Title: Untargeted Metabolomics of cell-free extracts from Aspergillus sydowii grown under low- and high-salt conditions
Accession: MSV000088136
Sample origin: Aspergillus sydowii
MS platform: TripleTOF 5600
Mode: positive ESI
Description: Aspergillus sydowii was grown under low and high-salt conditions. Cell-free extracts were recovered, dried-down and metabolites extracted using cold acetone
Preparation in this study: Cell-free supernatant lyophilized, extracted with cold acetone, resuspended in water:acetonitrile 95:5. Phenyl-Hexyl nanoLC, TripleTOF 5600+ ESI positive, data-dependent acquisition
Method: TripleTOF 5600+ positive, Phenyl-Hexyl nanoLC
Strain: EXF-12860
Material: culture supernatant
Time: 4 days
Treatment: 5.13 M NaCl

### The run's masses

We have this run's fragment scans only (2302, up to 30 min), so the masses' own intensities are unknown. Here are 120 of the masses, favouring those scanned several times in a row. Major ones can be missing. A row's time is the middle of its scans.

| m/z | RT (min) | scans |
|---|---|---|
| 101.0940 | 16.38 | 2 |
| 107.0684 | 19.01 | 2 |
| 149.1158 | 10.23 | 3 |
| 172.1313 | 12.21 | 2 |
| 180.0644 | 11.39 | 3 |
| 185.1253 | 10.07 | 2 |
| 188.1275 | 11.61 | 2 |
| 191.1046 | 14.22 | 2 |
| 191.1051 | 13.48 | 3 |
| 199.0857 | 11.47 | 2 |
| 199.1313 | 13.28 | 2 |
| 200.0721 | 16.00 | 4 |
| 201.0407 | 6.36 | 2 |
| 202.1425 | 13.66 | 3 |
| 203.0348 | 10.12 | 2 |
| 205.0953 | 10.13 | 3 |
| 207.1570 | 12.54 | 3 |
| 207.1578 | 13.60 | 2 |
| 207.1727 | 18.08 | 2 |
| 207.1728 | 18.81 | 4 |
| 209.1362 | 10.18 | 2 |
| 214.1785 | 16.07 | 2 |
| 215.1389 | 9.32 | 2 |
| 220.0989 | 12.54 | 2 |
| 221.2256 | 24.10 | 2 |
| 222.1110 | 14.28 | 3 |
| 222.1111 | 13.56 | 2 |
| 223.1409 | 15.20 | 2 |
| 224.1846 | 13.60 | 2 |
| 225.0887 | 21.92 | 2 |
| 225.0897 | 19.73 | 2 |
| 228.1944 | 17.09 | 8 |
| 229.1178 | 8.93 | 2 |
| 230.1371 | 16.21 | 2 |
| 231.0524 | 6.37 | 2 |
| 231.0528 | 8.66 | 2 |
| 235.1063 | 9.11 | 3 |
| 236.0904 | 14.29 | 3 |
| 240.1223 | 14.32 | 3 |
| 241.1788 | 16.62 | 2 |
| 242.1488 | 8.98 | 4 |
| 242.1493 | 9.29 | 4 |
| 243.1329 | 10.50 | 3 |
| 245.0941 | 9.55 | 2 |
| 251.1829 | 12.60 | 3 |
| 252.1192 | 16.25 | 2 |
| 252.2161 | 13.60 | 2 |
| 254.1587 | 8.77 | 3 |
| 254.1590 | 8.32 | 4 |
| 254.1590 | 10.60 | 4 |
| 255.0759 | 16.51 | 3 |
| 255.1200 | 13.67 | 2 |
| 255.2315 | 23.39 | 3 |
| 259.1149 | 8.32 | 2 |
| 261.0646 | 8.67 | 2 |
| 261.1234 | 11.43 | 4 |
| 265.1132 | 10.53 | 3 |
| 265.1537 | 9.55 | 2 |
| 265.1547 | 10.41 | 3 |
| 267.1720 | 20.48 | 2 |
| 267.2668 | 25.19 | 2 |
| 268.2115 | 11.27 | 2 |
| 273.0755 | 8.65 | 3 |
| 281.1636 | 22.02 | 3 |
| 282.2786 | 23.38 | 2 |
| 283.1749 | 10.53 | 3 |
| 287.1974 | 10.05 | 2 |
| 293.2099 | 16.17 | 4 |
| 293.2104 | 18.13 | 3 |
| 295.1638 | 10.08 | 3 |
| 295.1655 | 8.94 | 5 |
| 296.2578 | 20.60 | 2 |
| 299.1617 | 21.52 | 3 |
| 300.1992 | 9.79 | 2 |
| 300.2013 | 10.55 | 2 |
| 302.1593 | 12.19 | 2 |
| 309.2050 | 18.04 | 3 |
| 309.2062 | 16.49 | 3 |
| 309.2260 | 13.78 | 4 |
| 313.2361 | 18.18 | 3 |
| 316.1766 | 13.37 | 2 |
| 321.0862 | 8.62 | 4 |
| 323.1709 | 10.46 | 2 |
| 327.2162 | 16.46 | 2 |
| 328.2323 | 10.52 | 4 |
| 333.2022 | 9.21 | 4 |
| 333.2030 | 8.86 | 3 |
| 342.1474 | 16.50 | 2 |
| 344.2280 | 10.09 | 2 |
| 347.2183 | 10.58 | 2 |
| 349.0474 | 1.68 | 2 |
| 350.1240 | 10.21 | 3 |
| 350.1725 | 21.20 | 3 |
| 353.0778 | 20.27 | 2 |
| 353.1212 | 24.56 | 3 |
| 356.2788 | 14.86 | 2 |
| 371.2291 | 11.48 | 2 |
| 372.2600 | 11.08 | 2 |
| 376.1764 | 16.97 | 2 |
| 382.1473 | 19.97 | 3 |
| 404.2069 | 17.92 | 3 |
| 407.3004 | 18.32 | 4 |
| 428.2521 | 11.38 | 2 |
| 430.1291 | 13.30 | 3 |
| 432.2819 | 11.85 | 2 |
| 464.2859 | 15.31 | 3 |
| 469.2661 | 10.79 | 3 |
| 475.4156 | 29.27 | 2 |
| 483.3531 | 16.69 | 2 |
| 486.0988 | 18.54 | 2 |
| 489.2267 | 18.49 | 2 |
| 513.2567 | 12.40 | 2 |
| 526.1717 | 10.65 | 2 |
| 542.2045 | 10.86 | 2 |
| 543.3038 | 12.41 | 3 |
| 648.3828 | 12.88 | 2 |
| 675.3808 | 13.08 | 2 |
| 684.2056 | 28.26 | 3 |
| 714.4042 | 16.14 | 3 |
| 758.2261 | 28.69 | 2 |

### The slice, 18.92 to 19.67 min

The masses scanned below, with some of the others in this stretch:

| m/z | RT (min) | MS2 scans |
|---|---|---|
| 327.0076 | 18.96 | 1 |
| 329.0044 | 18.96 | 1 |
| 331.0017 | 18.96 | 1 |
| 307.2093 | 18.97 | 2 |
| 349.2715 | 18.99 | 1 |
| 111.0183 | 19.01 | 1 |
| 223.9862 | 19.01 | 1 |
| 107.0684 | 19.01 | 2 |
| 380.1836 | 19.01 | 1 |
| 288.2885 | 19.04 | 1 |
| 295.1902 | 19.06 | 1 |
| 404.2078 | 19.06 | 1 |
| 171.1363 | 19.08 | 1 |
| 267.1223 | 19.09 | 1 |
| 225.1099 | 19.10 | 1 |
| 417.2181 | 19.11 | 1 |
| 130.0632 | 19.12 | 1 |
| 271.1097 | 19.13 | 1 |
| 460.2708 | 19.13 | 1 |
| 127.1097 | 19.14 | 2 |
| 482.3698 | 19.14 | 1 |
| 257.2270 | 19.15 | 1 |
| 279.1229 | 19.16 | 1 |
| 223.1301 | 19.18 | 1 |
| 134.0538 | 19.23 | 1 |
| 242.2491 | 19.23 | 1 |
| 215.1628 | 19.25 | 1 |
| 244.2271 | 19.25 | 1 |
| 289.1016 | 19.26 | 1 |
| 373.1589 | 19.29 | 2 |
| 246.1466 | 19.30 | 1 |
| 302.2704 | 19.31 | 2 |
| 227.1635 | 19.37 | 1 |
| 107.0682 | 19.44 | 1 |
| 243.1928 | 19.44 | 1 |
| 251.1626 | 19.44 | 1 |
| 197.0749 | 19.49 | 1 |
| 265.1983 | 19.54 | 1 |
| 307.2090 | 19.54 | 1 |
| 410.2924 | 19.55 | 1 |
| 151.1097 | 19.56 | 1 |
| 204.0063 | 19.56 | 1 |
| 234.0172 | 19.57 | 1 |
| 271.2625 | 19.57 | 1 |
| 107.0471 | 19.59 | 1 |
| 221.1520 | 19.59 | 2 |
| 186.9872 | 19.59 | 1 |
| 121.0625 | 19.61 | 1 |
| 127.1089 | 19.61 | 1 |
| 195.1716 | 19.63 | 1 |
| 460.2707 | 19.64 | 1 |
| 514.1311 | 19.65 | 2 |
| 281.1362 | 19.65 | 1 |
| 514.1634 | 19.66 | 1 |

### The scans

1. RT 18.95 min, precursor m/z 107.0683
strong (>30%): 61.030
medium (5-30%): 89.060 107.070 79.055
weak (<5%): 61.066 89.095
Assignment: C4H11O3+; most likely C4H10O3 as [M+H]+. No structure assigned. Class: Organooxygen compounds.
Assigned peaks:
107.070 precursor
89.060 C4H9O2+
61.030 C2H5O2+

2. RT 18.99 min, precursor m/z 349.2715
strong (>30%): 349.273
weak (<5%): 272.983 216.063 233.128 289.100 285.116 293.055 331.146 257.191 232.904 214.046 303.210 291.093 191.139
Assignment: Ion formula probably C20H38NaO3+. Another ion of the same compound would help confirm this.

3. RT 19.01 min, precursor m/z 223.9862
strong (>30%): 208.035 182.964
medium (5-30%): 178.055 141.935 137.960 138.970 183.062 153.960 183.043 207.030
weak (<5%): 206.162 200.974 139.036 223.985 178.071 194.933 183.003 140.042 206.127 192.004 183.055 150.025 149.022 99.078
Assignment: Likely inorganic or metal-containing ion.

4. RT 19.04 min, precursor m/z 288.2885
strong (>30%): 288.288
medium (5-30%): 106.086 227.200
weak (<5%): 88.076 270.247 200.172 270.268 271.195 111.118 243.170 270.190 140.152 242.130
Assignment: Ion formula C17H38NO2+; adduct and structure open.
Assigned peaks:
288.288 precursor
111.118 C8H15+

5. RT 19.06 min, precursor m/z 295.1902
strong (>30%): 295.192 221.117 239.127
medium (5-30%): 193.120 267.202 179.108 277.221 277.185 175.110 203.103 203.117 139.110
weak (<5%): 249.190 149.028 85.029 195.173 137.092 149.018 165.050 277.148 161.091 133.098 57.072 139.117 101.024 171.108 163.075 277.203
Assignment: C17H27O4+; most likely C17H26O4 as [M+H]+. No structure assigned.
Assigned peaks:
295.192 precursor
239.127 C13H19O4+
221.117 C13H17O3+
195.173 C13H23O+
193.120 C12H17O2+
179.108 C11H15O2+
175.110 C12H15O+
85.029 C4H5O2+

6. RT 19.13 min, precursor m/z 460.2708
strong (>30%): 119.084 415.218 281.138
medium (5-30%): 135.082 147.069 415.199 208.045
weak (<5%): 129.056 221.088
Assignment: Ion formula probably C26H38NO6+.
Assigned peaks:
281.138 C15H21O5+
135.082 C9H11O+
129.056 C6H9O3+
119.084 C9H11+

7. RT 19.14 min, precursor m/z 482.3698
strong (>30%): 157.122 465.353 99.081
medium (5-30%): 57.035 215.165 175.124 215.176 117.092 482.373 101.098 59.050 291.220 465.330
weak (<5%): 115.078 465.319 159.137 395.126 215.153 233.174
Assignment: C24H52NO8+; most likely C24H48O8 as [M+NH4]+. No structure assigned.
Ranked candidates for C24H48O8 [M+NH4]+:
C=CCOCC(C)OCC(C)OCC(C)OCC(C)OCC(C)OCC(C)OCC(C)O (in silico): 17%
C=CCOC(C)COC(C)COC(C)COC(C)COC(C)COC(C)COC(C)CO (in silico): 3%
something else: 80%
Assigned peaks:
482.373 precursor
291.220 C15H31O5+
215.165 C12H23O3+
157.122 C9H17O2+
117.092 C6H13O2+
101.098 C6H13O+
99.081 C6H11O+
59.050 C3H7O+
57.035 C3H5O+

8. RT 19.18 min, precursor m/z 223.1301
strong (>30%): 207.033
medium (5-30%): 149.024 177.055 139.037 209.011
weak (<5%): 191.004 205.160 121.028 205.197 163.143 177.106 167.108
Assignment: C13H19O3+; most likely C13H18O3 as [M+H]+. No structure assigned. Much of the strong signal is not assigned to this ion.

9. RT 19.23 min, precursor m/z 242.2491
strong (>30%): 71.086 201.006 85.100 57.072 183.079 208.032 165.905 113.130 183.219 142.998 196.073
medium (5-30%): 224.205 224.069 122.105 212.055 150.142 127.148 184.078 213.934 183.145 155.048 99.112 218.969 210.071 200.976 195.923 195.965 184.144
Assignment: Ion formula probably C15H32NO+.

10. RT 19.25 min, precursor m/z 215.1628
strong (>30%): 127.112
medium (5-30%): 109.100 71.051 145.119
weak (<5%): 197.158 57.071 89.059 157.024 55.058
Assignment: C12H23O3+; most likely C12H22O3 as [M+H]+. No structure assigned.
Ranked candidates for C12H22O3 [M+H]+:
(3-methyloxiran-2-yl)methyl octanoate, CCCCCCCC(=O)OCC1OC1C: 19%
CCCCCCCC(=O)OCC=CCO (in silico): 3%
something else: 78%
Assigned peaks:
127.112 C8H15O+
109.100 C8H13+
71.051 C4H7O+

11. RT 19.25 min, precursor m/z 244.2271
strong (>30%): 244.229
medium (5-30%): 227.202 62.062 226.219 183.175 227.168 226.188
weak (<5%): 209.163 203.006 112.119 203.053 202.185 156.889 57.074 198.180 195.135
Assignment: Likely N-lauroylethanolamine, CCCCCCCCCCCC(=O)NCCO or a close isomer (C14H29NO2, [M+H]+).
Assigned peaks:
244.229 precursor
227.202 C14H27O2+
226.219 C14H28NO+
183.175 C12H23O+
62.062 C2H8NO+

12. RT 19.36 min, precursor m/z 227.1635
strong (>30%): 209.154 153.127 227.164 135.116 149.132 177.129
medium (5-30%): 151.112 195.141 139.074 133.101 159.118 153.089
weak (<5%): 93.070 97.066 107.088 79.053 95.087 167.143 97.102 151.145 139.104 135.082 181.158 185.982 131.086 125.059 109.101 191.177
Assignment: Tentatively Methyl dihydrojasmonate, CCCCCC1C(=O)CCC1CC(=O)OC (C13H22O3, [M+H]+).
Ranked candidates for C13H22O3 [M+H]+:
Methyl dihydrojasmonate, CCCCCC1C(=O)CCC1CC(=O)OC: 67%
CCCCC1OC2CC(CC(=O)OC)C1C2: 5%
something else: 28%
Assigned peaks:
227.164 precursor
209.154 C13H21O2+
177.129 C12H17O+
159.118 C12H15+
153.127 C10H17O+
151.112 C10H15O+
149.132 C11H17+
139.074 C8H11O2+
135.116 C10H15+
133.101 C10H13+
93.070 C7H9+

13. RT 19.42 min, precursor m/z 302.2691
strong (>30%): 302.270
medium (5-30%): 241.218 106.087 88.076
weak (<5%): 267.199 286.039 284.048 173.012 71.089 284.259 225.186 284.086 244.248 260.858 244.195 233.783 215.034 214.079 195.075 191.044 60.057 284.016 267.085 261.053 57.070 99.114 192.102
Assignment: C17H36NO3+; most likely C17H35NO3 as [M+H]+. No structure assigned. A better scan would help confirm this.
Ranked candidates for C17H35NO3 [M+H]+:
N,N-bis(2-hydroxyethyl)tridecanamide, CCCCCCCCCCCCC(=O)N(CCO)CCO: 32%
something else: 68%
Assigned peaks:
302.270 precursor
284.259 C17H34NO2+
241.218 C15H29O2+
225.186 C14H25O2+
106.087 C4H12NO2+
88.076 C4H10NO+

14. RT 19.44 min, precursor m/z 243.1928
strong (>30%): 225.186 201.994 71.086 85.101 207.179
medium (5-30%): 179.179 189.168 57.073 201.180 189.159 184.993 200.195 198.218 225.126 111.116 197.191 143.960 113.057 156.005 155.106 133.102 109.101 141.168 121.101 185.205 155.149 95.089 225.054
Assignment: Ion formula probably C14H27O3+. A better scan would help confirm this.

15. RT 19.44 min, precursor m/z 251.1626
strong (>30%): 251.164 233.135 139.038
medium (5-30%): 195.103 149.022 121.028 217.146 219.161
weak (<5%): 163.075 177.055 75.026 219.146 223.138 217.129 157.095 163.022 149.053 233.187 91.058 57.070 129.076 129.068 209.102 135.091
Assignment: Ion formula probably C15H23O3+.
Ranked candidates for C15H22O3 [M+H]+:
3,5-Di-Tert-Butyl-4-Hydroxybenzoic Acid, CC(C)(C)c1cc(C(=O)O)cc(C(C)(C)C)c1O: 24%
something else: 76%
Assigned peaks:
251.164 precursor
195.103 C11H15O3+
163.075 C10H11O2+
139.038 C7H7O3+
121.028 C7H5O2+

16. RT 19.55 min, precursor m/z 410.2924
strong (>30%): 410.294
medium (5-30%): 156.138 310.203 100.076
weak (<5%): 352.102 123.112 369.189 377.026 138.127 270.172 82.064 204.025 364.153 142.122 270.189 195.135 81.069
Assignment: Ion formula probably C23H40NO5+.
Assigned peaks:
410.294 precursor
310.203 C17H28NO4+
270.172 C14H24NO4+
156.138 C9H18NO+
142.122 C8H16NO+
138.127 C9H16N+
100.076 C5H10NO+
82.064 C5H8N+

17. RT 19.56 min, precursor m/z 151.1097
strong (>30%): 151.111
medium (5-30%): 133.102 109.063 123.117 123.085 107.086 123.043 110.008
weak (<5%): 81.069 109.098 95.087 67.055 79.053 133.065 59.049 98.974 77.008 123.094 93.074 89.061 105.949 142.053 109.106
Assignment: Ion formula C10H15O+; adduct and structure open.
Assigned peaks:
151.111 precursor
133.102 C10H13+
123.117 C9H15+
107.086 C8H11+
95.087 C7H11+
81.069 C6H9+
79.053 C6H7+
67.055 C5H7+
59.049 C3H7O+

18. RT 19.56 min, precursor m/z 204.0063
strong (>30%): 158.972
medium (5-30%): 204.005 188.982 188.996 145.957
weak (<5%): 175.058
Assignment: Likely inorganic or metal-containing ion. A better scan would help confirm this.

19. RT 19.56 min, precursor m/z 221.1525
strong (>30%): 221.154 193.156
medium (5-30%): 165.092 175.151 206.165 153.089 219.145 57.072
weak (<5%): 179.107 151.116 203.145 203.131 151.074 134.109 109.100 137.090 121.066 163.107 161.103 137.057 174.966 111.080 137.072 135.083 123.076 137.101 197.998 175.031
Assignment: C14H21O2+; most likely C14H20O2 as [M+H]+. No structure assigned.

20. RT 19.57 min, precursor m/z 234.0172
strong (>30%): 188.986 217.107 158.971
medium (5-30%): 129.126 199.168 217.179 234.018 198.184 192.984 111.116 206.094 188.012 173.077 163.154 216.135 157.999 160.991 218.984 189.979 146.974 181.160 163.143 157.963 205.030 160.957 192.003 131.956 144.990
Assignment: Likely inorganic or metal-containing ion. A better scan would help confirm this.

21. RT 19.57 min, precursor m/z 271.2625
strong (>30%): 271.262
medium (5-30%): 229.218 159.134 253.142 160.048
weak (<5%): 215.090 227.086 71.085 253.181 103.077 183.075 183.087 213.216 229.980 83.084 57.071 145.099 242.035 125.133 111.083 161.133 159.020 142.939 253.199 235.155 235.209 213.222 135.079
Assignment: Ion formula probably C17H35O2+.

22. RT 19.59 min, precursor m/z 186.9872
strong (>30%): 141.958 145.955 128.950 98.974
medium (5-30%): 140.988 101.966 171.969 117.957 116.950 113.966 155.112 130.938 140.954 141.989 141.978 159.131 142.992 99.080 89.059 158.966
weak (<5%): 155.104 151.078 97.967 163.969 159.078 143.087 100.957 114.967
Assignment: Likely inorganic or metal-containing ion.

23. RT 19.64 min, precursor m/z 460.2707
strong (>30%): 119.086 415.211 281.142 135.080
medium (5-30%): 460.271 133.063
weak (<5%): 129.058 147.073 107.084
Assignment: Ion formula probably C26H38NO6+.
Assigned peaks:
460.271 precursor
415.211 C24H31O6+
135.080 C9H11O+
133.063 C9H9O+
119.086 C9H11+

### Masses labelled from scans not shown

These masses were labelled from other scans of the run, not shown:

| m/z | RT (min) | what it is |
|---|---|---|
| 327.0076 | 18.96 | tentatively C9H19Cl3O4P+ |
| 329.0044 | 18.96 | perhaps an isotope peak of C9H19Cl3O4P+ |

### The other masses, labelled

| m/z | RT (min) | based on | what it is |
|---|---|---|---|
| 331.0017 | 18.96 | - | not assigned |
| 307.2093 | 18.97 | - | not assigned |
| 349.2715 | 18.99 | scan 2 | tentatively C20H38NaO3+ |
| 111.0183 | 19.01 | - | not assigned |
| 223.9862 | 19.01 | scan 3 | probably an inorganic or metal-containing ion |
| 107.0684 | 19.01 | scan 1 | probably C4H10O3 [M+H]+ |
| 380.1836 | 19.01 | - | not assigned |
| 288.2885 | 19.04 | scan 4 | C17H38NO2+ |
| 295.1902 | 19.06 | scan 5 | probably C17H26O4 [M+H]+ |
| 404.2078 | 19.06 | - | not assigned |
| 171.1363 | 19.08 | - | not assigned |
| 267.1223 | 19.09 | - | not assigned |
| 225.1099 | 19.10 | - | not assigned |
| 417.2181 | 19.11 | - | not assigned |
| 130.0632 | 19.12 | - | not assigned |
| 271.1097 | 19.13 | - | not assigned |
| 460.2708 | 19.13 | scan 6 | tentatively C26H38NO6+ |
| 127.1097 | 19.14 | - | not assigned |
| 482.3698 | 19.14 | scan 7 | probably C24H48O8 [M+NH4]+ |
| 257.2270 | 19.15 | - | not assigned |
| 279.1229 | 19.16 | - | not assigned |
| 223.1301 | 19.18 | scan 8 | probably C13H18O3 [M+H]+ (the spectrum may be mixed) |
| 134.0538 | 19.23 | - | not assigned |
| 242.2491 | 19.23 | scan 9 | tentatively C15H32NO+ |
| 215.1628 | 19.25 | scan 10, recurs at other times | probably C12H22O3 [M+H]+ (perhaps background, or a peak's tail) |
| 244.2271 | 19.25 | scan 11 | likely N-lauroylethanolamine or an isomer, C14H29NO2 [M+H]+ |
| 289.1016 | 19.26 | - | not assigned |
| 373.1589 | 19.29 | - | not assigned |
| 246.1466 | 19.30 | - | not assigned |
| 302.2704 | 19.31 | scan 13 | probably C17H35NO3 [M+H]+ |
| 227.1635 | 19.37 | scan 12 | tentatively Methyl dihydrojasmonate, C13H22O3 [M+H]+ |
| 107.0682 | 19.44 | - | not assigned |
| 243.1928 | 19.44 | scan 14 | tentatively C14H27O3+ |
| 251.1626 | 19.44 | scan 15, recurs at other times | tentatively C15H23O3+ (perhaps background, or a peak's tail) |
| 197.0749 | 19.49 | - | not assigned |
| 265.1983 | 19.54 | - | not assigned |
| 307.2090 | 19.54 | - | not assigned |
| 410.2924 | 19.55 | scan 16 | tentatively C23H40NO5+ |
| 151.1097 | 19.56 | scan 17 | C10H15O+ |
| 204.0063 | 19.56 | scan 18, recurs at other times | probably an inorganic or metal-containing ion (perhaps background, or a peak's tail) |
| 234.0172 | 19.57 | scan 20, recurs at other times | probably an inorganic or metal-containing ion (perhaps background, or a peak's tail) |
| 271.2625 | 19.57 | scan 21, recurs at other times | tentatively C17H35O2+ (perhaps background, or a peak's tail) |
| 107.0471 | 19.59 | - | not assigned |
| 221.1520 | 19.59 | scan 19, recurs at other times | probably C14H20O2 [M+H]+ (perhaps background, or a peak's tail) |
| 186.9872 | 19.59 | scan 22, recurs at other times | probably an inorganic or metal-containing ion (perhaps background, or a peak's tail) |
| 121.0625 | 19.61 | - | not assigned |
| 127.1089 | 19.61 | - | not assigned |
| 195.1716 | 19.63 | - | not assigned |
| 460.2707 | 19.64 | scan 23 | tentatively C26H38NO6+ |
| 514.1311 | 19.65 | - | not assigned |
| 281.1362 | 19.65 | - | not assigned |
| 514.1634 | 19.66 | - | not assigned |